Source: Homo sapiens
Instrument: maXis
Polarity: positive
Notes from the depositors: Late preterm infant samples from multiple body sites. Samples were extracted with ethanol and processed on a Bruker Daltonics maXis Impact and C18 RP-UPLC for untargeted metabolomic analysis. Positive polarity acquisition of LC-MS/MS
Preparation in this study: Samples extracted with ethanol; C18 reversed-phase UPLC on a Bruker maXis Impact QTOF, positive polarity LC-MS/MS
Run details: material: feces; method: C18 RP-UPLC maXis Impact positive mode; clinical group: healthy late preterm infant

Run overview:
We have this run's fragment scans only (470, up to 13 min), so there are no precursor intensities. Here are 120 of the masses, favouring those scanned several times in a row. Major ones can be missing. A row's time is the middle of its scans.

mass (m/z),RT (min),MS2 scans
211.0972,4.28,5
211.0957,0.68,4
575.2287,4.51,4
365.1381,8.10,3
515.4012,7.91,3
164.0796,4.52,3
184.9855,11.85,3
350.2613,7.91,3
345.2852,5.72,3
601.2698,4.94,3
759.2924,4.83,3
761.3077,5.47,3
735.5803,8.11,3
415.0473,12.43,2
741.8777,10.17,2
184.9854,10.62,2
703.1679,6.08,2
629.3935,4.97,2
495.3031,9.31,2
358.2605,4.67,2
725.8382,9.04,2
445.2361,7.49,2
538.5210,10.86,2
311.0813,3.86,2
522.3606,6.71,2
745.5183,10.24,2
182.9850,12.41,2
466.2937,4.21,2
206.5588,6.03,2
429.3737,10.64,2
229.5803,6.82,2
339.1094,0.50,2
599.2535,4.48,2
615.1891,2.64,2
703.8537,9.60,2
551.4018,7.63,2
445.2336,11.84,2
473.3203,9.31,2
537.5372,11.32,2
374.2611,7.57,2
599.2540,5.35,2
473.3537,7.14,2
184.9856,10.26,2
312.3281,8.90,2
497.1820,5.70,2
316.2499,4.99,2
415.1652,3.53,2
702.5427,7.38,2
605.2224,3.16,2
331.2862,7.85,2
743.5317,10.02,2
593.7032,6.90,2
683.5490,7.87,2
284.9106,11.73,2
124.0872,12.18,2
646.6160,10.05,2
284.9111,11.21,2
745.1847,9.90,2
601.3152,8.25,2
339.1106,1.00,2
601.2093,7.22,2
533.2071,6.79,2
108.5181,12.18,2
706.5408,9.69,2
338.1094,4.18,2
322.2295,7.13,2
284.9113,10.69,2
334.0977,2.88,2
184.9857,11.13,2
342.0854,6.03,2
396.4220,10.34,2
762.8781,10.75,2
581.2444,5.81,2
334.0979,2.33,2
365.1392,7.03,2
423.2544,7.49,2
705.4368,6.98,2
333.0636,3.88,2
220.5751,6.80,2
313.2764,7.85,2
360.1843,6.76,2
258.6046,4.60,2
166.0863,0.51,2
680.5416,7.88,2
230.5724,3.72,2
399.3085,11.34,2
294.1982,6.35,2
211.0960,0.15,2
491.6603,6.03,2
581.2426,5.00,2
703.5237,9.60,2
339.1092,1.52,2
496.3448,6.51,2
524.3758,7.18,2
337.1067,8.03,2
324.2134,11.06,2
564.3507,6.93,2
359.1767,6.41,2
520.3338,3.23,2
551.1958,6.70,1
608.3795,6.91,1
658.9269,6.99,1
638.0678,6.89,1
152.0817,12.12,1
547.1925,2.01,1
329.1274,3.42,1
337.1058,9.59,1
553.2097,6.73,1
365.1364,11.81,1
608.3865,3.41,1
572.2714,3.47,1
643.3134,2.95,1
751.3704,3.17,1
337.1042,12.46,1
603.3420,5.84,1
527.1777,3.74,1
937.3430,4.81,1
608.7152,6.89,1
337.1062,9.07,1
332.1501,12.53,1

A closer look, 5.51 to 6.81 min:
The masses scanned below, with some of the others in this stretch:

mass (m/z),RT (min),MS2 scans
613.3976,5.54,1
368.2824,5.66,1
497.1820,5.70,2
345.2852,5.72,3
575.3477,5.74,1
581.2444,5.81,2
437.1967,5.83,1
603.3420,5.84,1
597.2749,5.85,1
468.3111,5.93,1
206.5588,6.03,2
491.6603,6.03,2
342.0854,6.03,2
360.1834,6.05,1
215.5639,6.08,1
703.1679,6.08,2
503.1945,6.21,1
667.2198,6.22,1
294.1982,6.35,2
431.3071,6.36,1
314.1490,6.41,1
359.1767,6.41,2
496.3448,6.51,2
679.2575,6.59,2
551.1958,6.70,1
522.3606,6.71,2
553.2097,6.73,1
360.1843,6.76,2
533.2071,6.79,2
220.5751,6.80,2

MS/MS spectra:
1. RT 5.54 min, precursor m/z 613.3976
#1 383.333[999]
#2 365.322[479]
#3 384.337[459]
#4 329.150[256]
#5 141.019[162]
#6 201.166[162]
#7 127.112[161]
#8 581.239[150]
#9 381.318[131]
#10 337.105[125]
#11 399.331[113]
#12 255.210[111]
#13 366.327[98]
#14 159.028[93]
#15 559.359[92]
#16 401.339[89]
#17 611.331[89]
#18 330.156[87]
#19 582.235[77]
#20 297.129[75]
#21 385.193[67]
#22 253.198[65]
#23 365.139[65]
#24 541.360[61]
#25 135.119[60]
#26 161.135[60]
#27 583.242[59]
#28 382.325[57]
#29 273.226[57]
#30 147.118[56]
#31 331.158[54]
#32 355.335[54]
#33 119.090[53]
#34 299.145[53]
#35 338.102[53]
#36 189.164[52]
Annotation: Tentatively cholestane-3,7,12,25-tetrol-3-glucuronide, CC(CCCC(C)(C)O)C1CCC2C3C(O)CC4CC(OC5OC(C(=O)O)C(O)C(O)C5O)CCC4(C)C3CC(O)C12C or a related isomer (C33H56O10, [M+H]+). Estimated probability 0.50. Class: Steroids and steroid derivatives.
Assigned peaks: m/z 559.359 C33H51O7+ (3 H2O lost); m/z 541.360 C33H49O6+; m/z 401.339 C27H45O2+; m/z 399.331 C27H43O2+; m/z 383.333 C27H43O+; m/z 355.335 C26H43+; m/z 329.150 C12H25O10+; m/z 299.145 C22H19O+; m/z 297.129 C22H17O+; m/z 255.210 C19H27+; m/z 253.198 C19H25+; m/z 201.166 C15H21+; m/z 189.164 C14H21+; m/z 159.028 C6H7O5+; m/z 147.118 C11H15+; m/z 141.019 C6H5O4+; m/z 135.119 C10H15+; m/z 127.112 C8H15O+
Candidates for C33H56O10 [M+H]+, with the chance of each: cholestane-3,7,12,25-tetrol-3-glucuronide, CC(CCCC(C)(C)O)C1CCC2C3C(O)CC4CC(OC5OC(C(=O)O)C(O)C(O)C5O)CCC4(C)C3CC(O)C12C, p=0.19; something else, p=0.81

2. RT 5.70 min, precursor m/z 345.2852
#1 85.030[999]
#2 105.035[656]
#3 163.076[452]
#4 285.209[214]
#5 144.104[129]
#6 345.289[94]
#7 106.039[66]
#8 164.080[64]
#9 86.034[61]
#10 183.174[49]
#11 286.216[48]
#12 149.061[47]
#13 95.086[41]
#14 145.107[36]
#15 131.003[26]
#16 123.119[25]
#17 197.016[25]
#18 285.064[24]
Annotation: Ion formula probably C19H38NO4+. The selected precursor is its M+1 isotope peak. Estimated probability 0.69.

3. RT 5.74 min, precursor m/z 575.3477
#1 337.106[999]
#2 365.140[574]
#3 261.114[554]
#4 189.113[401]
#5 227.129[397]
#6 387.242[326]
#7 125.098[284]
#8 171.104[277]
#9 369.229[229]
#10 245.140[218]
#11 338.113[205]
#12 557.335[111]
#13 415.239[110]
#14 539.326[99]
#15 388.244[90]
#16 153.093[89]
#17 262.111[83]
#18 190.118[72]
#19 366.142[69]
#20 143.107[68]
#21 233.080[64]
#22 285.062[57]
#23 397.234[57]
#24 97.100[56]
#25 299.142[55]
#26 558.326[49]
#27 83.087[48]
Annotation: Ion formula probably C29H51O11+. Estimated probability 0.69.
Assigned peaks: m/z 557.335 C29H49O10+ (H2O lost); m/z 539.326 C29H47O9+ (2 H2O lost); m/z 415.239 C21H35O8+; m/z 387.242 C20H35O7+; m/z 369.229 C20H33O6+; m/z 299.142 C22H19O+; m/z 285.062 C12H13O8+; m/z 261.114 C15H17O4+; m/z 245.140 C12H21O5+; m/z 233.080 C13H13O4+; m/z 227.129 C12H19O4+; m/z 189.113 C9H17O4+; m/z 171.104 C9H15O3+; m/z 153.093 C9H13O2+; m/z 143.107 C8H15O2+; m/z 125.098 C8H13O+; m/z 83.087 C6H11+

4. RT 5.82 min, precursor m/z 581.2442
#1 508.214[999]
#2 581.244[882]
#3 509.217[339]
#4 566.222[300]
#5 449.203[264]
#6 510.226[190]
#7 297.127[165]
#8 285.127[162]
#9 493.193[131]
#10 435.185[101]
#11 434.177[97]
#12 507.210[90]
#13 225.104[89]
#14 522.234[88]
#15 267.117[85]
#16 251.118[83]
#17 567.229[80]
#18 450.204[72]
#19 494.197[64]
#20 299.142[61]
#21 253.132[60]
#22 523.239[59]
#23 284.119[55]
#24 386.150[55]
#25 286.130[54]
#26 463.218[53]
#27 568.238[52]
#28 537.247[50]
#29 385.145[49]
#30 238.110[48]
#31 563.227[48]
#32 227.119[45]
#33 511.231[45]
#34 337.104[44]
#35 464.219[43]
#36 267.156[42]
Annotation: Likely formula C33H32N4O6 ([M+H]+, ion C33H33N4O6+). Estimated probability 0.78.
Assigned peaks: m/z 581.244 C33H33N4O6+ precursor; m/z 567.229 C32H31N4O6+ (CH2 lost); m/z 563.227 C33H31N4O5+ (H2O lost); m/z 537.247 C32H33N4O4+ (CO2 lost); m/z 523.239 C31H31N4O4+ (C2H2O2 lost); m/z 510.226 C32H32NO5+ (CHN3O lost); m/z 508.214 C32H30NO5+ (CH3N3O lost); m/z 507.210 C30H27N4O4+ (C3H6O2 lost); m/z 493.193 C29H25N4O4+ (C4H8O2 lost); m/z 449.203 C28H25N4O2+; m/z 435.185 C27H23N4O2+; m/z 386.150 C23H20N3O3+; m/z 284.119 C19H14N3+; m/z 238.110 C12H16NO4+; m/z 227.119 C14H15N2O+; m/z 225.104 C14H13N2O+

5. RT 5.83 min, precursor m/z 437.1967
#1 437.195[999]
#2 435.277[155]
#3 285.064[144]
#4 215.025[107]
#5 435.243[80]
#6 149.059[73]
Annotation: Ion formula probably C24H30NaO6+. This scan alone may not settle the call.

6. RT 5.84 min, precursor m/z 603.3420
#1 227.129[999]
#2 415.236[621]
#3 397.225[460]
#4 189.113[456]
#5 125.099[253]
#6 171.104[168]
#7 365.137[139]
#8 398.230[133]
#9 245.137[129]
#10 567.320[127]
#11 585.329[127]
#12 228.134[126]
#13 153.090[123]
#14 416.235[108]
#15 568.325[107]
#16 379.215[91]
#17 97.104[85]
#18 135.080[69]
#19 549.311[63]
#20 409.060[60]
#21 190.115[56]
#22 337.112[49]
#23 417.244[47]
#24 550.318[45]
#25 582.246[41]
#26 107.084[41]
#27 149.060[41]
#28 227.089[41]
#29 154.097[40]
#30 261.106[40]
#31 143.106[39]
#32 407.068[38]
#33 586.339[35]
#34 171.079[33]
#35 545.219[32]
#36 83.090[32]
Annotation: Ion formula probably C30H51O12+.
Assigned peaks: m/z 585.329 C30H49O11+ (H2O lost); m/z 567.320 C30H47O10+ (2 H2O lost); m/z 549.311 C30H45O9+ (3 H2O lost); m/z 415.236 C21H35O8+; m/z 397.225 C21H33O7+; m/z 379.215 C21H31O6+; m/z 337.112 C13H21O10+; m/z 245.137 C12H21O5+; m/z 227.129 C12H19O4+; m/z 227.089 C18H11+; m/z 189.113 C9H17O4+; m/z 171.104 C9H15O3+; m/z 153.090 C9H13O2+; m/z 149.060 C9H9O2+; m/z 135.080 C9H11O+; m/z 107.084 C8H11+

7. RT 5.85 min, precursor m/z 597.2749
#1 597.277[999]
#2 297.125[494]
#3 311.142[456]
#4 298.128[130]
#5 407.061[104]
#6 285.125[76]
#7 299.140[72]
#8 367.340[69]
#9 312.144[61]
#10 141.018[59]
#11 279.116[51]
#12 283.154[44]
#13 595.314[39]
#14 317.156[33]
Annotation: Likely formula C34H36N4O6 ([M+H]+, ion C34H37N4O6+). Estimated probability 0.86.
Assigned peaks: m/z 597.277 C34H37N4O6+ precursor; m/z 317.156 C22H21O2+; m/z 297.125 C17H17N2O3+; m/z 285.125 C16H17N2O3+; m/z 141.018 C6H5O4+

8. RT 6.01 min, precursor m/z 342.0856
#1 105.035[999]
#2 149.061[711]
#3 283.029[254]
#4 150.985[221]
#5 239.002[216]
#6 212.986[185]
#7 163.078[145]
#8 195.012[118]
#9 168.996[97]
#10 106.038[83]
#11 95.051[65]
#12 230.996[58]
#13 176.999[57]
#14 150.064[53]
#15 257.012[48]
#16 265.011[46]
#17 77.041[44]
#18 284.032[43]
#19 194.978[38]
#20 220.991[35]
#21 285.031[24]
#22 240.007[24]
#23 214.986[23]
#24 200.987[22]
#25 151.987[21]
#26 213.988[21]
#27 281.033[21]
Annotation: Ranked ion formulas (unconfirmed): C13H17N3O6P+, score 0.18. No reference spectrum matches.

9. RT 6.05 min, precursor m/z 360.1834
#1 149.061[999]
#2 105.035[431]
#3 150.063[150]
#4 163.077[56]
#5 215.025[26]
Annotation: Ion formula probably C20H26NO5+. Estimated probability 0.53.
Assigned peaks: m/z 163.077 C10H11O2+; m/z 149.061 C9H9O2+; m/z 105.035 C7H5O+

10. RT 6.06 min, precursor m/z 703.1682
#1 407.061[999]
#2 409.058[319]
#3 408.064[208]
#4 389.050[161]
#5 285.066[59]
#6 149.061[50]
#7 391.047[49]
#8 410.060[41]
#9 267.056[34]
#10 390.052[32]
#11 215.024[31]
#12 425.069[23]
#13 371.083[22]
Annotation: Ranked ion formulas (unconfirmed): C24H35N2O22+, score 0.09. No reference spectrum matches.

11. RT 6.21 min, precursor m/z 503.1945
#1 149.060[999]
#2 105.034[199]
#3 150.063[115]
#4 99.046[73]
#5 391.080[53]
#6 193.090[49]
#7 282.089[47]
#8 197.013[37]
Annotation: Likely formula C26H30O10 ([M+H]+, ion C26H31O10+). This scan alone may not settle the call. Estimated probability 0.71.
Assigned peaks: m/z 149.060 C9H9O2+; m/z 105.034 C7H5O+; m/z 99.046 C5H7O2+
Candidates for C26H30O10 [M+H]+, with the chance of each: O=C(CCC(=O)OCCOCCOC(=O)c1ccccc1)OCCOCCOC(=O)c1ccccc1 (in silico), p=0.11; something else, p=0.89

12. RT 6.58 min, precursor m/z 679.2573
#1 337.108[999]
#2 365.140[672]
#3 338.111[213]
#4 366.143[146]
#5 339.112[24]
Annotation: Ion formula probably C38H40NaO10+. This ion alone may not settle the call. Estimated probability 0.62.

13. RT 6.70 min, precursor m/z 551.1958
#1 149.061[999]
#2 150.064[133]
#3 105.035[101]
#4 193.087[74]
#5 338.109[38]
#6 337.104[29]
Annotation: Likely formula C30H30O10 ([M+H]+, ion C30H31O10+). This scan alone may not settle the call. Estimated probability 0.91.
Assigned peaks: m/z 193.087 C11H13O3+; m/z 149.061 C9H9O2+; m/z 105.035 C7H5O+
Candidates for C30H30O10 [M+H]+, with the chance of each: O=C(OCCOCCOC(=O)c1ccccc1C(=O)OCCOCCOC(=O)c1ccccc1)c1ccccc1 (in silico), p=0.19; something else, p=0.81

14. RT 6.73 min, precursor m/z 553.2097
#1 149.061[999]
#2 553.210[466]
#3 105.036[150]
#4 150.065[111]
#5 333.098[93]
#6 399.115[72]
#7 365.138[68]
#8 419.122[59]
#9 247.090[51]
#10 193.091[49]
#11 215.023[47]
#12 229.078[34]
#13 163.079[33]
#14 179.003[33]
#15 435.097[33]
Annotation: Ion formula probably C28H34NaO10+. This scan alone may not settle the call. Estimated probability 0.68.
Assigned peaks: m/z 553.210 C28H34NaO10+ precursor; m/z 149.061 C9H9O2+

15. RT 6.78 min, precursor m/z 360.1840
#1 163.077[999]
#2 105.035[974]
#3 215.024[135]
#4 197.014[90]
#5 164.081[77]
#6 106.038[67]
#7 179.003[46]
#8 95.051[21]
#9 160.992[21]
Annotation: [M+NH4]+ of C20H22O5; best candidate, uncertain: Di(propylene glycol) dibenzoate, CC(COCC(C)OC(=O)c1ccccc1)OC(=O)c1ccccc1. Estimated probability 0.62.
Assigned peaks: m/z 163.077 C10H11O2+; m/z 105.035 C7H5O+
Candidates for C20H22O5 [M+NH4]+, with the chance of each: Di(propylene glycol) dibenzoate, CC(COCC(C)OC(=O)c1ccccc1)OC(=O)c1ccccc1, p=0.62; 2-(2-benzoyloxypropoxy)propyl benzoate, CC(COC(=O)c1ccccc1)OCC(C)OC(=O)c1ccccc1, p=0.14; 2-(1-benzoyloxypropan-2-yloxy)propyl benzoate, CC(COC(=O)c1ccccc1)OC(C)COC(=O)c1ccccc1, p=0.06; 3-(3-benzoyloxypropoxy)propyl benzoate, O=C(OCCCOCCCOC(=O)c1ccccc1)c1ccccc1, p=0.04; something else, p=0.14

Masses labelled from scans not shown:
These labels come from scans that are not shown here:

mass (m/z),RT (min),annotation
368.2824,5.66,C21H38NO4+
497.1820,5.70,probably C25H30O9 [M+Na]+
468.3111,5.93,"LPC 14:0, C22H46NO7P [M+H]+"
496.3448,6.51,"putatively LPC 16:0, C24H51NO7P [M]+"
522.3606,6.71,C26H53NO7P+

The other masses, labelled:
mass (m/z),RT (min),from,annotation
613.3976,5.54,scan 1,"tentatively cholestane-3,7,12,25-tetrol-3-glucuronide or an isomer, C33H56O10 [M+H]+"
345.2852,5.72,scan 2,perhaps an isotope peak of C19H38NO4+
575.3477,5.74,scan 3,tentatively C29H51O11+
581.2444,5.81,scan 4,probably C33H32N4O6 [M+H]+
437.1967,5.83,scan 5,tentatively C24H30NaO6+
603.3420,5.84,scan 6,tentatively C30H51O12+
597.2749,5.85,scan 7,probably C34H36N4O6 [M+H]+
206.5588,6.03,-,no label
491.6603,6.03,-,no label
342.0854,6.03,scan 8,no label
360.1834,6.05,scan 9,tentatively C20H26NO5+
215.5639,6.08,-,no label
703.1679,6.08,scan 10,no label
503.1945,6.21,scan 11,probably C26H30O10 [M+H]+
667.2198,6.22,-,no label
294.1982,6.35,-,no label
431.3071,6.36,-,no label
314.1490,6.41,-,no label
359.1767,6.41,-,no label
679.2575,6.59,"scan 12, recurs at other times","tentatively C38H40NaO10+ (perhaps background, or a peak's tail)"
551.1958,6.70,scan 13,probably C30H30O10 [M+H]+
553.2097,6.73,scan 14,tentatively C28H34NaO10+
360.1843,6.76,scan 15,"tentatively Di(propylene glycol) dibenzoate, C20H22O5 [M+NH4]+, usually a lab contaminant"
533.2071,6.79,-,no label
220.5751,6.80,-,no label